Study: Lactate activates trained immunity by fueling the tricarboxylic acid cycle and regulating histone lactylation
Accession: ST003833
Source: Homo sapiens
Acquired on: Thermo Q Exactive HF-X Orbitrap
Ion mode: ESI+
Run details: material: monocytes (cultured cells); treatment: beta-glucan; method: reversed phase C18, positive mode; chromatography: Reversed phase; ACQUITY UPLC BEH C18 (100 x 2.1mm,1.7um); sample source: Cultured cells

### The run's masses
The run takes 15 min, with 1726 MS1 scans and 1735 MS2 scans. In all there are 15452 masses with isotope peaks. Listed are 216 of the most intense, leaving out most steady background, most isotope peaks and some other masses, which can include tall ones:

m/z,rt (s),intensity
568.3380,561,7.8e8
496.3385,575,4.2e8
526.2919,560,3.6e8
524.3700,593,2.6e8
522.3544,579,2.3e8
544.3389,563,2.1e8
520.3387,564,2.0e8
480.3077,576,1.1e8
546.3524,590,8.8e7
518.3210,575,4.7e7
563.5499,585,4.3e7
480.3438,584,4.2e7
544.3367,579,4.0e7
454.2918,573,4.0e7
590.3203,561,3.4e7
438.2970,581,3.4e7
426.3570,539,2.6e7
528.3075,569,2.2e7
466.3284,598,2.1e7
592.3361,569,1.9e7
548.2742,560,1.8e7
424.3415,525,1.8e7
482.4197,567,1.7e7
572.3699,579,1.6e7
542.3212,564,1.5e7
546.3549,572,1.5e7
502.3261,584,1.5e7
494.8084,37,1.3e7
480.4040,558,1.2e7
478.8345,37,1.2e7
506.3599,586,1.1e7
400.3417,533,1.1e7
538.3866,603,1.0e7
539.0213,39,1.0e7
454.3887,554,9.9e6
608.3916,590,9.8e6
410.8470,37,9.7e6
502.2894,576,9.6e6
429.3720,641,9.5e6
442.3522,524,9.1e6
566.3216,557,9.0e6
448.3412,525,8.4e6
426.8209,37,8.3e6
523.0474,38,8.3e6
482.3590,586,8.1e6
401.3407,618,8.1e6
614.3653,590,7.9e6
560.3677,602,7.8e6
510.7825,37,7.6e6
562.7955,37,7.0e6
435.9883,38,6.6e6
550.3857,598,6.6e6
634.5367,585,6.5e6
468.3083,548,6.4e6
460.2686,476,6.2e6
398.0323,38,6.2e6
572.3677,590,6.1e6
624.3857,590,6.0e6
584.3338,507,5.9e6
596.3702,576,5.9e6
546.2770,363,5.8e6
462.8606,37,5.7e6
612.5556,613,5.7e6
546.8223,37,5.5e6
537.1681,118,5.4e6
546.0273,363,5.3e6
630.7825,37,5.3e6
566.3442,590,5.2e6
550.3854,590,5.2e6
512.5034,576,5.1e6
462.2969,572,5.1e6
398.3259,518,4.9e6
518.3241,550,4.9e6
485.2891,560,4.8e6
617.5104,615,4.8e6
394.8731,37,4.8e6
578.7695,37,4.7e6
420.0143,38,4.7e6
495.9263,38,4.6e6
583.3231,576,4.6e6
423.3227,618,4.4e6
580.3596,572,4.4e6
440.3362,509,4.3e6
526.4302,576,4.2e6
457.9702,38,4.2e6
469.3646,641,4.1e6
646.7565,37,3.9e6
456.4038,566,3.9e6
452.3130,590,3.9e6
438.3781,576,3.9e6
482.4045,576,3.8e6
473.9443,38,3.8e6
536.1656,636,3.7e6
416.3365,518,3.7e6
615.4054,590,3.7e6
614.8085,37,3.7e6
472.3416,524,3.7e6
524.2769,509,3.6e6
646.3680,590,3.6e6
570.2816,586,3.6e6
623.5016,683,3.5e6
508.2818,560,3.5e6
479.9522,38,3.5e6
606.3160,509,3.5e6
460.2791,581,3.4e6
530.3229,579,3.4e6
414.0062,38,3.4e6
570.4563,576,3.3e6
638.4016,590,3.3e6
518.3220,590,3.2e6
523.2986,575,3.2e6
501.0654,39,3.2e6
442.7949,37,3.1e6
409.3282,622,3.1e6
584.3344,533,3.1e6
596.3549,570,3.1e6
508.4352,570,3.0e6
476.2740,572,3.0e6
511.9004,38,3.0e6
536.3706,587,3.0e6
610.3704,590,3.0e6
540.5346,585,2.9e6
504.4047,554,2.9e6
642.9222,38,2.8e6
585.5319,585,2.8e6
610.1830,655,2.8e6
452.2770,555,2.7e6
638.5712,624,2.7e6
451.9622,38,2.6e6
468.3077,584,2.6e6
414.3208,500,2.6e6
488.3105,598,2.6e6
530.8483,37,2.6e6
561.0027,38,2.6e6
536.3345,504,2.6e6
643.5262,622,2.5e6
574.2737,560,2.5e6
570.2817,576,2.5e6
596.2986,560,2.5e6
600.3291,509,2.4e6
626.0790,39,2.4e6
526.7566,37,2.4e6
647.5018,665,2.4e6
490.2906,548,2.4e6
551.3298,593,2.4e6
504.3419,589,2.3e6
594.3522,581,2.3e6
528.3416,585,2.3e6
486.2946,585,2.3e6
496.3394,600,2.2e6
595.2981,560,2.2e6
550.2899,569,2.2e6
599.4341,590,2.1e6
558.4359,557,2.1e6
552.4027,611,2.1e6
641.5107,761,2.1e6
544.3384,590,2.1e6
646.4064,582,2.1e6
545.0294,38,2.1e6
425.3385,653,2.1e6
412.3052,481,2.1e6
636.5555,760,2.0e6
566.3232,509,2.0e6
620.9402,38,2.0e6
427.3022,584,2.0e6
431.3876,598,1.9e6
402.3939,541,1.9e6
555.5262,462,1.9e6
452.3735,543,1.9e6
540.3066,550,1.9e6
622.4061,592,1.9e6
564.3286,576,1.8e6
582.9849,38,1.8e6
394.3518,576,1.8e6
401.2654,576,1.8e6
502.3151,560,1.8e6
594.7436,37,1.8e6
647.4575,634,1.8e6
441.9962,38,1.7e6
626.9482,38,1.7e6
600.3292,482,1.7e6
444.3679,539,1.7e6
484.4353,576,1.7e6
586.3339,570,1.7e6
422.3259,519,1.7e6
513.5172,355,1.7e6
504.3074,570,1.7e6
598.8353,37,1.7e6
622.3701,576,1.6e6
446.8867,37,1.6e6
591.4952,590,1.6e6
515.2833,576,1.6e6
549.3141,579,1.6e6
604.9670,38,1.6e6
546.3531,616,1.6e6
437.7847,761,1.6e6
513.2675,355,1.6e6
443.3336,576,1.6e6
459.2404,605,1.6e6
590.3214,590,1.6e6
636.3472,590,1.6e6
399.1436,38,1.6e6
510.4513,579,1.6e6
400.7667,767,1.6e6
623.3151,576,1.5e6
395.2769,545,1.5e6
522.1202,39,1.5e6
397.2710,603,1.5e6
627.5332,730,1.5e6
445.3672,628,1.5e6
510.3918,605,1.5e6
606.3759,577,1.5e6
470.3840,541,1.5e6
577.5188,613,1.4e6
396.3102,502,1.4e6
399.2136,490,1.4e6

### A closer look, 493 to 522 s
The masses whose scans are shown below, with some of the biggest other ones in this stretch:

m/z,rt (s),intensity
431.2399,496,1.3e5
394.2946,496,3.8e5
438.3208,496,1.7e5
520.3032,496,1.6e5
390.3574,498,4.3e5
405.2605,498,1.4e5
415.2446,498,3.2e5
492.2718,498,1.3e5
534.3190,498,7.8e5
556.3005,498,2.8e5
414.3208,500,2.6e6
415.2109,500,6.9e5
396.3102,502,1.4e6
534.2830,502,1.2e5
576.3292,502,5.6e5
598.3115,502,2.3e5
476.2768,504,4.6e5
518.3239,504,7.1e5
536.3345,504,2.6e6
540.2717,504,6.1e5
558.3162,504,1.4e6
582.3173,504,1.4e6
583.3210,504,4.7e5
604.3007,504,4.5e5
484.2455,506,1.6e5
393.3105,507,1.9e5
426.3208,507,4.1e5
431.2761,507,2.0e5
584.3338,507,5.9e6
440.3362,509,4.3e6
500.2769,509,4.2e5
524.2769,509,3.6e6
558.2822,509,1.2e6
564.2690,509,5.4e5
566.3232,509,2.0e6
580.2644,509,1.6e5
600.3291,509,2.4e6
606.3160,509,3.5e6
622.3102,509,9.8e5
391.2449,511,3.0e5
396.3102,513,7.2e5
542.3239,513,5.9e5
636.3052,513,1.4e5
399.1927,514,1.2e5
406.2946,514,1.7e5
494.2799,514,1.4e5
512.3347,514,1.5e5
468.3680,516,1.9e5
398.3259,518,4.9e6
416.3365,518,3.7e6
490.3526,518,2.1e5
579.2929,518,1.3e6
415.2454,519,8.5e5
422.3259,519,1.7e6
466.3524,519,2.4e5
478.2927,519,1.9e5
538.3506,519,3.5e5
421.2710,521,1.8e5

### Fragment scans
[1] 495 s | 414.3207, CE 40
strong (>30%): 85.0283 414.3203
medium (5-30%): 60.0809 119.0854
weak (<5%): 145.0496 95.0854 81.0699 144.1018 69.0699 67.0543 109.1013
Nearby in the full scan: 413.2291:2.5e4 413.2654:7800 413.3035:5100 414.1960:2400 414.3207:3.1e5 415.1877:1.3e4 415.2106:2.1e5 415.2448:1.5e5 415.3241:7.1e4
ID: [M+H]+ of CAR 16:1;O, C23H43NO5 (rule-based lipid annotation).
Peak formulas, by exact mass:
  60.0809 = C3H10N+
  85.0283 = C4H5O2+
  95.0854 = C7H11+
  119.0854 = C9H11+
  145.0496 = C6H9O4+
  414.3203 = C23H44NO5+ precursor

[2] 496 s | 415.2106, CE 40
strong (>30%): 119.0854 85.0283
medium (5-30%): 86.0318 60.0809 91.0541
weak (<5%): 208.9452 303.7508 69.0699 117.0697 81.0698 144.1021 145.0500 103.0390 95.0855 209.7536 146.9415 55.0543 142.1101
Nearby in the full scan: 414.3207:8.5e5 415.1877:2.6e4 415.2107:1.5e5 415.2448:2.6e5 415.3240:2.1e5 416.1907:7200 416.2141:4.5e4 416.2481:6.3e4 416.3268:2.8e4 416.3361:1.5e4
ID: Best ion formula, uncertain: C24H31O6+. The spectrum may be mixed.
Chance of each structure:
  0.07 Schizandrin, COc1cc2c(c(OC)c1OC)-c1c(cc(OC)c(OC)c1OC)CC(C)(O)C(C)C2 as [M+H-H2O]+
  0.05 CCc1ccc(C2OC3COC(c4ccc(CC)cc4)OC3C(C(O)CO)O2)cc1 as [M+H]+
  0.88 not listed
Peak formulas, by exact mass:
  69.0699 = C5H9+
  85.0283 = C4H5O2+
  91.0541 = C7H7+
  119.0854 = C9H11+

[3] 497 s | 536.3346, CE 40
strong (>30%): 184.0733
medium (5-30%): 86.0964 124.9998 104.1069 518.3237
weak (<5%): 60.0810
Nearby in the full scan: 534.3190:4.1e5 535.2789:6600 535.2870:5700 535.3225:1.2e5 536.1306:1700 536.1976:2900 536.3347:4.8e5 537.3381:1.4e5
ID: A weak lead: LPC 18:2;O, C26H50NO8P, [M+H]+.
Peak formulas, by exact mass:
  60.0810 = C3H10N+
  86.0964 = C5H12N+
  104.1069 = C5H14NO+
  124.9998 = C2H6O4P+
  518.3237 = C26H49NO7P+

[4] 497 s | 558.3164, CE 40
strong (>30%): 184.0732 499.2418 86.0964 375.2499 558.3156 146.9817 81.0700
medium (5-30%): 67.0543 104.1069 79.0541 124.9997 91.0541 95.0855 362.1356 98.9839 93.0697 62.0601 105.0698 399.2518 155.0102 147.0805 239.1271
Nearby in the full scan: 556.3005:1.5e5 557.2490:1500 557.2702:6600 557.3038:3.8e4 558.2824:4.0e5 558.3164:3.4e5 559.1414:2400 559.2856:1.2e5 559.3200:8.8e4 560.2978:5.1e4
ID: Elutes with scan 3, and together they fit one molecule, C26H50NO8P, as [M+H]+ there and [M+Na]+ here. The ion is then C26H50NNaO8P+.
Peak formulas, by exact mass:
  62.0601 = C2H8NO+
  67.0543 = C5H7+
  79.0541 = C6H7+
  81.0700 = C6H9+
  86.0964 = C5H12N+
  91.0541 = C7H7+
  93.0697 = C7H9+
  95.0855 = C7H11+
  104.1069 = C5H14NO+
  105.0698 = C8H9+
  146.9817 = C2H5NaO4P+
  147.0805 = C10H11O+
  239.1271 = C13H19O4+
  362.1356 = C15H25NO7P+
  375.2499 = C21H36NaO4+
  499.2418 = C23H41NaO8P+
  558.3156 = C26H50NNaO8P+ precursor

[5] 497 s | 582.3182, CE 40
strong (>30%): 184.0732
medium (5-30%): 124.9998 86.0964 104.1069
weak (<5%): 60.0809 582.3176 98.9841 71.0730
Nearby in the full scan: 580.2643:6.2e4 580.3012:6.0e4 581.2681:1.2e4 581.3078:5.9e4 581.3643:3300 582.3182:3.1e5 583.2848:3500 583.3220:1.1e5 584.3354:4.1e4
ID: Best ion formula, uncertain: C30H49NO8P+.
Peak formulas, by exact mass:
  60.0809 = C3H10N+
  86.0964 = C5H12N+
  98.9841 = H4O4P+
  104.1069 = C5H14NO+
  124.9998 = C2H6O4P+
  582.3176 = C30H49NO8P+ precursor

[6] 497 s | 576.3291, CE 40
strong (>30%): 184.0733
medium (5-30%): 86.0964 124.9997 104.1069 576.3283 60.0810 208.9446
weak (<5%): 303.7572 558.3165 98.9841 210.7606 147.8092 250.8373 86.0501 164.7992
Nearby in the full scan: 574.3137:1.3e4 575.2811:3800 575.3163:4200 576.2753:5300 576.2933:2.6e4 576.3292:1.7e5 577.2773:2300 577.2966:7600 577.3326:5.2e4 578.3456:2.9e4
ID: C28H51NO9P+; most likely C28H50NO9P as [M+H]+. No structure assigned.
Peak formulas, by exact mass:
  60.0810 = C3H10N+
  86.0964 = C5H12N+
  104.1069 = C5H14NO+
  124.9997 = C2H6O4P+
  576.3283 = C28H51NO9P+ precursor

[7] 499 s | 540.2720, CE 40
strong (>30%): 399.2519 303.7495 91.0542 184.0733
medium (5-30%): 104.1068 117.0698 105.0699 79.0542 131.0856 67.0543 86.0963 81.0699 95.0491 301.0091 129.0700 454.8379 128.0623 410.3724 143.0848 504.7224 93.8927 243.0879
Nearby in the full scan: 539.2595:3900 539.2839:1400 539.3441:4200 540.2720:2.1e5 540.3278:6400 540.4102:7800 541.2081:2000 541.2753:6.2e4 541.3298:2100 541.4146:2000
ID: Neutral losses: C2H8NO4P to 399.2519. Low-mass fragments fit 143.0848 C11H11+, 131.0856 C10H11+, 129.0700 C10H9+, 117.0698 C9H9+, 105.0699 C8H9+, 104.1068 C5H14NO+, 95.0491 C6H7O+, 91.0542 C7H7+, 86.0963 C5H12N+, 81.0699 C6H9+, 79.0542 C6H7+, 67.0543 C5H7+. Commonly read as 104.1068 (choline), 91.0542 (benzyl or tropylium), though other structures fit.

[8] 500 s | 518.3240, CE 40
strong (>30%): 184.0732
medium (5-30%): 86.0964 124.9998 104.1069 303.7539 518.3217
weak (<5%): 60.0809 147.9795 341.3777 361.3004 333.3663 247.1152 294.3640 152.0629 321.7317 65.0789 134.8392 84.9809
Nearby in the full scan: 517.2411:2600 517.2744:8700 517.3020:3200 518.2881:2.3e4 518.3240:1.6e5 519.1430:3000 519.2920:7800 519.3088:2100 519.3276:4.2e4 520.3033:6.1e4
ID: Lipid: LPC 18:3 (C26H48NO7P, [M+H]+).
Peak formulas, by exact mass:
  86.0964 = C5H12N+
  104.1069 = C5H14NO+
  124.9998 = C2H6O4P+
  518.3217 = C26H49NO7P+ precursor

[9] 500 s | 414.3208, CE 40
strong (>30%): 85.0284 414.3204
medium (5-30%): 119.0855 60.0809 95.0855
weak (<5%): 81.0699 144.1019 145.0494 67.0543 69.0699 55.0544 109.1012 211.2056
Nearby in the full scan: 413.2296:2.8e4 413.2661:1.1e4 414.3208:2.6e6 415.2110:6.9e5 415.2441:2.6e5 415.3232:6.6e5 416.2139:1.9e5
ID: [M+H]+ of CAR 16:1;O, C23H43NO5 (rule-based lipid annotation). Only the carbons, unsaturation and extra oxygens of the chain are known.
Peak formulas, by exact mass:
  60.0809 = C3H10N+
  81.0699 = C6H9+
  85.0284 = C4H5O2+
  95.0855 = C7H11+
  119.0855 = C9H11+
  144.1019 = C7H14NO2+
  414.3204 = C23H44NO5+ precursor

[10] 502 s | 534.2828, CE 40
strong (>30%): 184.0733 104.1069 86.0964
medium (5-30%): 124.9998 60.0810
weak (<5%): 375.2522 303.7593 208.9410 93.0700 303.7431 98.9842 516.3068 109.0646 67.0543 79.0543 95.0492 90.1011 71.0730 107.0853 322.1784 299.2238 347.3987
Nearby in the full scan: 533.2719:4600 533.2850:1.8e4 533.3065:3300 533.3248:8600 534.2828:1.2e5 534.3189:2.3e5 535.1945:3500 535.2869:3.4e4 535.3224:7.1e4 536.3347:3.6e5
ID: Formula candidates: C25H45NO9P+, score 0.70. If right, neutral C25H44NO9P, [M+H]+. Assuming C25H45NO9P+: fragments: 375.2522 C23H35O4+, 124.9998 C2H6O4P+, 104.1069 C5H14NO+, 86.0964 C5H12N+, 60.0810 C3H10N+. The spectrum may be mixed.

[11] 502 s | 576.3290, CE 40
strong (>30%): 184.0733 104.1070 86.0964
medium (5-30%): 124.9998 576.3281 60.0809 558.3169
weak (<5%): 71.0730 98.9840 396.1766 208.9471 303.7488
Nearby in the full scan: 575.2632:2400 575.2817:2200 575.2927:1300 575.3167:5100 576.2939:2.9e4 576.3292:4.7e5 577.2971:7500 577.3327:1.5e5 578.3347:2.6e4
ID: C28H51NO9P+; most likely C28H50NO9P as [M+H]+. No structure assigned.
Peak formulas, by exact mass:
  60.0809 = C3H10N+
  86.0964 = C5H12N+
  104.1070 = C5H14NO+
  124.9998 = C2H6O4P+
  558.3169 = C28H49NO8P+
  576.3281 = C28H51NO9P+ precursor

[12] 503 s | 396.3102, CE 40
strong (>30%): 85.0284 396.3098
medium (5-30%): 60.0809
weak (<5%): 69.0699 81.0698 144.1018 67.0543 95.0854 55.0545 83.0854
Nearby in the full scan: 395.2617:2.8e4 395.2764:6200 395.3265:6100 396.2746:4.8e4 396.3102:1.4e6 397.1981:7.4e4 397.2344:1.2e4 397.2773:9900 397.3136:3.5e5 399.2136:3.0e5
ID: Fragments are those of a acylcarnitine. Mass fits CAR 16:2, C23H41NO4, as [M+H]+.
Peak formulas, by exact mass:
  60.0809 = C3H10N+
  69.0699 = C5H9+
  81.0698 = C6H9+
  85.0284 = C4H5O2+
  396.3098 = C23H42NO4+ precursor

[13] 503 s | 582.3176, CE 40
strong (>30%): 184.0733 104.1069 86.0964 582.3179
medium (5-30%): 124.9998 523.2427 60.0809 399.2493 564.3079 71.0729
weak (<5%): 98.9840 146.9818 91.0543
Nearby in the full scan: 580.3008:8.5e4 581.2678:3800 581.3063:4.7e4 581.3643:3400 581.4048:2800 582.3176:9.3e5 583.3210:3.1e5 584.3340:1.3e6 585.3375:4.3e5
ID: Best ion formula, uncertain: C30H49NO8P+.
Peak formulas, by exact mass:
  60.0809 = C3H10N+
  86.0964 = C5H12N+
  98.9840 = H4O4P+
  104.1069 = C5H14NO+
  124.9998 = C2H6O4P+
  399.2493 = C18H40O7P+
  564.3079 = C30H47NO7P+
  582.3179 = C30H49NO8P+ precursor

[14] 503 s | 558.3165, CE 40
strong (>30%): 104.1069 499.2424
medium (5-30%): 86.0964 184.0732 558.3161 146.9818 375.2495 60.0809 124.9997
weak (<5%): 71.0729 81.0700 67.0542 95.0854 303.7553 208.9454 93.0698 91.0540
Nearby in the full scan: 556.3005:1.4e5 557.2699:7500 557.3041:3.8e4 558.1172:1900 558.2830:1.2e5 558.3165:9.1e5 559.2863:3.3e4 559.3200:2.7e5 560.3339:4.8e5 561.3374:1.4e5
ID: Comes out with scan 3, and together they fit one molecule, C26H50NO8P, as [M+H]+ there and [M+Na]+ here. The ion is then C26H50NNaO8P+.
Peak formulas, by exact mass:
  60.0809 = C3H10N+
  86.0964 = C5H12N+
  104.1069 = C5H14NO+
  146.9818 = C2H5NaO4P+
  375.2495 = C21H36NaO4+
  499.2424 = C23H41NaO8P+
  558.3161 = C26H50NNaO8P+ precursor

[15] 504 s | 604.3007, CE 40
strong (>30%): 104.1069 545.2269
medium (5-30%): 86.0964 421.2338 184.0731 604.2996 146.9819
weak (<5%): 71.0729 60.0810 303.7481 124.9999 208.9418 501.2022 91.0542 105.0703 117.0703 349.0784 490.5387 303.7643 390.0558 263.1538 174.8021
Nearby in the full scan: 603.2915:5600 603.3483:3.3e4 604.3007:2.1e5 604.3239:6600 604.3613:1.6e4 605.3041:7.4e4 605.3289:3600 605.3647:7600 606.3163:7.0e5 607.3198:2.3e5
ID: Best ion formula, uncertain: C30H48NNaO8P+. This ion alone may not settle the call.
Peak formulas, by exact mass:
  86.0964 = C5H12N+
  104.1069 = C5H14NO+
  146.9819 = C2H5NaO4P+
  545.2269 = C27H39NaO8P+
  604.2996 = C30H48NNaO8P+ precursor

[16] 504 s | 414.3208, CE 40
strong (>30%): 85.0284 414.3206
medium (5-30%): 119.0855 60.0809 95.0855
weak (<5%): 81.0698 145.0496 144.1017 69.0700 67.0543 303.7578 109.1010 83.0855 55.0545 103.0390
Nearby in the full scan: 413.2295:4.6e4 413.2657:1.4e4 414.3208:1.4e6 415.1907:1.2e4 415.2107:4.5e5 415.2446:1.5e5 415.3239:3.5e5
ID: Fragments are those of a acylcarnitine. Mass fits CAR 16:1;O, C23H43NO5, as [M+H]+.
Peak formulas, by exact mass:
  60.0809 = C3H10N+
  81.0698 = C6H9+
  85.0284 = C4H5O2+
  95.0855 = C7H11+
  119.0855 = C9H11+
  144.1017 = C7H14NO2+
  145.0496 = C6H9O4+
  414.3206 = C23H44NO5+ precursor

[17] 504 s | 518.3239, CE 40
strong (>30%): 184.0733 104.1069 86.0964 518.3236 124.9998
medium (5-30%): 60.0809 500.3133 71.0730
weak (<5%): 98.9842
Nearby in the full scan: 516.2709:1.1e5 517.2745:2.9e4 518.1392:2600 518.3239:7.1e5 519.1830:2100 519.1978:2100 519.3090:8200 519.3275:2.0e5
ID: lysophosphatidylcholine; LPC 18:3; C26H48NO7P; [M+H]+.
Peak formulas, by exact mass:
  60.0809 = C3H10N+
  86.0964 = C5H12N+
  98.9842 = H4O4P+
  104.1069 = C5H14NO+
  124.9998 = C2H6O4P+
  500.3133 = C26H47NO6P+
  518.3236 = C26H49NO7P+ precursor

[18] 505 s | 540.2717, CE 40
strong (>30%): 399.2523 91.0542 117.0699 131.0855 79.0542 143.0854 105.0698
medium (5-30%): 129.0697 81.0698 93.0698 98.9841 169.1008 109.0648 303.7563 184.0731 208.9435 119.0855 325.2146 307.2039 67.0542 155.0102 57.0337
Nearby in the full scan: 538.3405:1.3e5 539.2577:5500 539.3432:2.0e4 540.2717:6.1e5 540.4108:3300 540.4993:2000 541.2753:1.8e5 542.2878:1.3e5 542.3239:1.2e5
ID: Neutral losses: C2H8NO4P to 399.2523. Formula candidates: C27H43NO8P+, score 0.77. If right, neutral C27H42NO8P, [M+H]+. Assuming C27H43NO8P+: fragments: 399.2523 C25H35O4+, 325.2146 C15H34O5P+, 307.2039 C15H32O4P+, 169.1008 C13H13+, 155.0102 C3H8O5P+, 143.0854 C11H11+, 131.0855 C10H11+, 129.0697 C10H9+, 119.0855 C9H11+, 117.0699 C9H9+, 109.0648 C7H9O+, 105.0698 C8H9+, 98.9841 H4O4P+, 93.0698 C7H9+, 91.0542 C7H7+, 81.0698 C6H9+, 79.0542 C6H7+, 67.0542 C5H7+, 57.0337 C3H5O+. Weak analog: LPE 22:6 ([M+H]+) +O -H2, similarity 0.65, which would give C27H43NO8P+.

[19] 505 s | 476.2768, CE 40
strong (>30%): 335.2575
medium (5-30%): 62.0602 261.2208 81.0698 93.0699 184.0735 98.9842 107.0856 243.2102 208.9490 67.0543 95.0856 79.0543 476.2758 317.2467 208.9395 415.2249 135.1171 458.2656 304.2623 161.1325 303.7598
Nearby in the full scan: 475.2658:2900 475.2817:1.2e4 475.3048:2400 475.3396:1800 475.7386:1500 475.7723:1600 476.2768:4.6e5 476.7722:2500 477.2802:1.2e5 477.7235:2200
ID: Ion formula C23H43NO7P+; adduct and structure open.
Peak formulas, by exact mass:
  62.0602 = C2H8NO+
  67.0543 = C5H7+
  79.0543 = C6H7+
  81.0698 = C6H9+
  93.0699 = C7H9+
  95.0856 = C7H11+
  98.9842 = H4O4P+
  107.0856 = C8H11+
  135.1171 = C10H15+
  161.1325 = C12H17+
  243.2102 = C18H27+
  261.2208 = C18H29O+
  304.2623 = C20H34NO+
  317.2467 = C21H33O2+
  335.2575 = C21H35O3+
  415.2249 = C21H36O6P+
  458.2656 = C23H41NO6P+
  476.2758 = C23H43NO7P+ precursor

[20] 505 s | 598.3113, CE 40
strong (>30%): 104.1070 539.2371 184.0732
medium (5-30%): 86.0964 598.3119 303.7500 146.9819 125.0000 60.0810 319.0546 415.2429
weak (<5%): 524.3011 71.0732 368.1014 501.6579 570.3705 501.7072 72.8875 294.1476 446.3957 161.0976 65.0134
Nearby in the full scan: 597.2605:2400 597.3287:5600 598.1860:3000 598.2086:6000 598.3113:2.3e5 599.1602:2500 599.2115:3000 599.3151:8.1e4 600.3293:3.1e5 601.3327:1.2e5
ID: Best ion formula, uncertain: C28H50NNaO9P+.
Peak formulas, by exact mass:
  60.0810 = C3H10N+
  86.0964 = C5H12N+
  104.1070 = C5H14NO+
  146.9819 = C2H5NaO4P+
  539.2371 = C25H41NaO9P+
  598.3119 = C28H50NNaO9P+ precursor

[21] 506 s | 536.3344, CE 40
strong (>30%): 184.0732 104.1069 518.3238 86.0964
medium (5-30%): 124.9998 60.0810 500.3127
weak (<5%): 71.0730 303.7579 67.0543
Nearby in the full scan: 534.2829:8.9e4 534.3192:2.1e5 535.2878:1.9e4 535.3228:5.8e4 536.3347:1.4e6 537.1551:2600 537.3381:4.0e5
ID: A weak lead: LPC 18:2;O, C26H50NO8P, [M+H]+.
Peak formulas, by exact mass:
  60.0810 = C3H10N+
  86.0964 = C5H12N+
  104.1069 = C5H14NO+
  124.9998 = C2H6O4P+
  500.3127 = C26H47NO6P+
  518.3238 = C26H49NO7P+

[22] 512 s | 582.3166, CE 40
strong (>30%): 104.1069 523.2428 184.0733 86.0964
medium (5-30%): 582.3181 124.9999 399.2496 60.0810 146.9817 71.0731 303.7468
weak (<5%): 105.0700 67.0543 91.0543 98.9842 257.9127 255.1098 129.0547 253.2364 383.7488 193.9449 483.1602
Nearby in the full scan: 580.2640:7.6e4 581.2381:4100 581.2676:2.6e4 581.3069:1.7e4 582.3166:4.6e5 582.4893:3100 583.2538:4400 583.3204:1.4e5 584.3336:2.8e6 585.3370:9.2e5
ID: Probably PC 20:3, C28H50NO8P, as [M+Na]+.
Peak formulas, by exact mass:
  60.0810 = C3H10N+
  67.0543 = C5H7+
  86.0964 = C5H12N+
  104.1069 = C5H14NO+
  105.0700 = C8H9+
  146.9817 = C2H5NaO4P+
  523.2428 = C25H41NaO8P+
  582.3181 = C28H50NNaO8P+ precursor

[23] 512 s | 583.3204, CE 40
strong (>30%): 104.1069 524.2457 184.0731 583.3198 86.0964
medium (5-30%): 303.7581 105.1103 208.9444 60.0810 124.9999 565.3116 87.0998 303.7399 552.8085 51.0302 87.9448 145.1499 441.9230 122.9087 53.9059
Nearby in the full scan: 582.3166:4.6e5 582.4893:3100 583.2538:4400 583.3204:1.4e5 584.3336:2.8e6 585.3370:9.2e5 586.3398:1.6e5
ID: Probably PC 20:3, C28H50NO8P, as [M+Na]+. The selected precursor is its M+1 isotope peak.

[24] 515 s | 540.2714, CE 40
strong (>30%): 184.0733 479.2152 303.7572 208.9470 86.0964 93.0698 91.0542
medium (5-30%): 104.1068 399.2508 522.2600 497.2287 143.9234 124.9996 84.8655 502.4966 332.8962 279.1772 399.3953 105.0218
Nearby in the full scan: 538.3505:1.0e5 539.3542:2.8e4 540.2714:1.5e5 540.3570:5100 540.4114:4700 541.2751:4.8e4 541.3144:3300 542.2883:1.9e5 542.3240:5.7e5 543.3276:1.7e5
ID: Neutral losses: H2O to 522.2600. Low-mass fragments fit 104.1068 C5H14NO+, 93.0698 C7H9+, 91.0542 C7H7+, 86.0964 C5H12N+. Commonly read as 104.1068 (choline), 91.0542 (benzyl or tropylium), though other structures fit.

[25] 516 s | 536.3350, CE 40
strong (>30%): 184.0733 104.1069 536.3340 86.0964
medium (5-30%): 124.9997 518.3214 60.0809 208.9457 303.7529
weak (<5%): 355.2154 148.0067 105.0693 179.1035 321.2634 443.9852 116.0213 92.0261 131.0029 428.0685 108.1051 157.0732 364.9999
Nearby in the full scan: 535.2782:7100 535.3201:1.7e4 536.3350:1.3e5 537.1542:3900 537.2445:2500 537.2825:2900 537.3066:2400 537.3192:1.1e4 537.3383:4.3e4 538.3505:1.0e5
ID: A weak lead: LPC 18:2;O, C26H50NO8P, [M+H]+.
Peak formulas, by exact mass:
  60.0809 = C3H10N+
  86.0964 = C5H12N+
  104.1069 = C5H14NO+
  124.9997 = C2H6O4P+
  536.3340 = C26H51NO8P+ precursor

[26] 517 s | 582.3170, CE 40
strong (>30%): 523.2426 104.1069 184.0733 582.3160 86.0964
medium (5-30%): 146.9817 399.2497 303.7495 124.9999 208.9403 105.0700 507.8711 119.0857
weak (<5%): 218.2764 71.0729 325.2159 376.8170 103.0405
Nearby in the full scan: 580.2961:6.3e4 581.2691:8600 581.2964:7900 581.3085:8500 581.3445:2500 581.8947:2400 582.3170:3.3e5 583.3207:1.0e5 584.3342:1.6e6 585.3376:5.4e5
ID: Probably PC 20:3, C28H50NO8P, as [M+Na]+.
Peak formulas, by exact mass:
  86.0964 = C5H12N+
  104.1069 = C5H14NO+
  105.0700 = C8H9+
  119.0857 = C9H11+
  146.9817 = C2H5NaO4P+
  523.2426 = C25H41NaO8P+
  582.3160 = C28H50NNaO8P+ precursor

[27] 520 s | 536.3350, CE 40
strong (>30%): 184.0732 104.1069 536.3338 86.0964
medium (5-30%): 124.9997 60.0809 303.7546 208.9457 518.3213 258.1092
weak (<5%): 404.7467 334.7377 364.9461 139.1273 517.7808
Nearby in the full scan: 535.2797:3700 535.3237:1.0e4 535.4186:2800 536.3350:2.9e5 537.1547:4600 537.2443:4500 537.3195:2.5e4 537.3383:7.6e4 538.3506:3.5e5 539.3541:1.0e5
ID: A weak lead: LPC 18:2;O, C26H50NO8P, [M+H]+.
Peak formulas, by exact mass:
  60.0809 = C3H10N+
  86.0964 = C5H12N+
  104.1069 = C5H14NO+
  124.9997 = C2H6O4P+
  258.1092 = C8H21NO6P+
  536.3338 = C26H51NO8P+ precursor

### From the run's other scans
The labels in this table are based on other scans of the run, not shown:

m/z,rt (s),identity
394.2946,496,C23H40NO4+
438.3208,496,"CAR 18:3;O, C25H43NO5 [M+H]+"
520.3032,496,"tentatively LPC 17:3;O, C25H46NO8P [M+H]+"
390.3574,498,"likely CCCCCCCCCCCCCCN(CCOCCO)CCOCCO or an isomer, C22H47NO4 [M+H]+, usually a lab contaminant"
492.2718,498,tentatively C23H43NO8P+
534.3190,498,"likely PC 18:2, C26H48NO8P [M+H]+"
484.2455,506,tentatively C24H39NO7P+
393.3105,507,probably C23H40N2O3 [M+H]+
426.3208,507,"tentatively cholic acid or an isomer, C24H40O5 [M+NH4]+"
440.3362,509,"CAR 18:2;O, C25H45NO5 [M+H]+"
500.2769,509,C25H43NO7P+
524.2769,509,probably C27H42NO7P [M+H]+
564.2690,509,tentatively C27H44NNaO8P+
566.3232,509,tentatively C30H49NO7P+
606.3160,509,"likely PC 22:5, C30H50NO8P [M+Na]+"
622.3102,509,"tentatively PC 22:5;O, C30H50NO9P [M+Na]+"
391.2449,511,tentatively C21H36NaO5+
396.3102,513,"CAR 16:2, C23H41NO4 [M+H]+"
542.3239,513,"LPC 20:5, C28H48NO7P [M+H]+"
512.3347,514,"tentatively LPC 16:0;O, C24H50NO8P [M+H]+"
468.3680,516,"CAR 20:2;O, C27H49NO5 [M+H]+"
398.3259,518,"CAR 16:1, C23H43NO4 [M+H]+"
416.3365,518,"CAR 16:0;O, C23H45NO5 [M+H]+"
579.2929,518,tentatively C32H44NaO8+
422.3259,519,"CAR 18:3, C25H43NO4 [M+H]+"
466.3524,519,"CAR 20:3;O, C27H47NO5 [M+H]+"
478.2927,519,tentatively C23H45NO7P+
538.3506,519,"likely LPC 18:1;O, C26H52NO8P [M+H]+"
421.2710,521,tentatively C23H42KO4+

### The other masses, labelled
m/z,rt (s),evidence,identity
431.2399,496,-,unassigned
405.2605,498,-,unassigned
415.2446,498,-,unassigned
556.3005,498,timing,probably [M+Na]+ of the molecule that gives 534.3190 (likely PC 18:2)
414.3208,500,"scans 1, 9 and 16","CAR 16:1;O, C23H43NO5 [M+H]+"
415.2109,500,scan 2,tentatively C24H31O6+ (the spectrum may be mixed)
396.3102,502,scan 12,"CAR 16:2, C23H41NO4 [M+H]+"
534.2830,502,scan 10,unassigned
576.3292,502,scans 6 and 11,probably C28H50NO9P [M+H]+
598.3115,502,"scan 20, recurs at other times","tentatively C28H50NNaO9P+ (perhaps background, or a peak's tail)"
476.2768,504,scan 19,C23H43NO7P+
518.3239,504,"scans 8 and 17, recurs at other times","LPC 18:3, C26H48NO7P [M+H]+ (perhaps background, or a peak's tail)"
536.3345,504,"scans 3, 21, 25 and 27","tentatively LPC 18:2;O, C26H50NO8P [M+H]+"
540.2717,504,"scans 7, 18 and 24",unassigned
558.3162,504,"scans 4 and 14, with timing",probably [M+Na]+ of the molecule that gives 536.3345 (tentatively LPC 18:2;O)
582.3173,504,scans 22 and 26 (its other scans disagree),"likely PC 20:3, C28H50NO8P [M+Na]+"
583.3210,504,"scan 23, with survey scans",probably an isotope peak of 582.3173
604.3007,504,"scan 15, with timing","tentatively C30H48NNaO8P+, though it may just be [M+2Na-H]+ of the molecule that gives 582.3173 (likely PC 20:3)"
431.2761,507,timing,probably [M+Na]+ of the molecule that gives 426.3208 (tentatively cholic acid or an isomer)
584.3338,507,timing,probably [M+H]+ of the molecule that gives 606.3160 (likely PC 22:5)
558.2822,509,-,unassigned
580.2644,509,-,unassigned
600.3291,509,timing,probably [M+H]+ of the molecule that gives 622.3102 (tentatively PC 22:5;O)
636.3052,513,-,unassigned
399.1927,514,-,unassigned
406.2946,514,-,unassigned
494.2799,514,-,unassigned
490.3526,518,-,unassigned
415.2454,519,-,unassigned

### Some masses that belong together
- At 498 s, 2 masses probably come from one molecule, likely PC 18:2 (C26H48NO8P): 534.3190 [M+H]+ and 556.3005 [M+Na]+.
- At 504 s, 2 masses probably come from one molecule, tentatively LPC 18:2;O (C26H50NO8P): 536.3345 [M+H]+ and 558.3162 [M+Na]+.
- At 507 s, 2 masses probably come from one molecule, tentatively cholic acid or an isomer (C24H40O5): 426.3208 [M+NH4]+ and 431.2761 [M+Na]+.
- At 509 s, 2 masses probably come from one molecule, likely PC 22:5 (C30H50NO8P): 606.3160 [M+Na]+ and 584.3338 [M+H]+.
- At 509 s, 2 masses probably come from one molecule, tentatively PC 22:5;O (C30H50NO9P): 622.3102 [M+Na]+ and 600.3291 [M+H]+.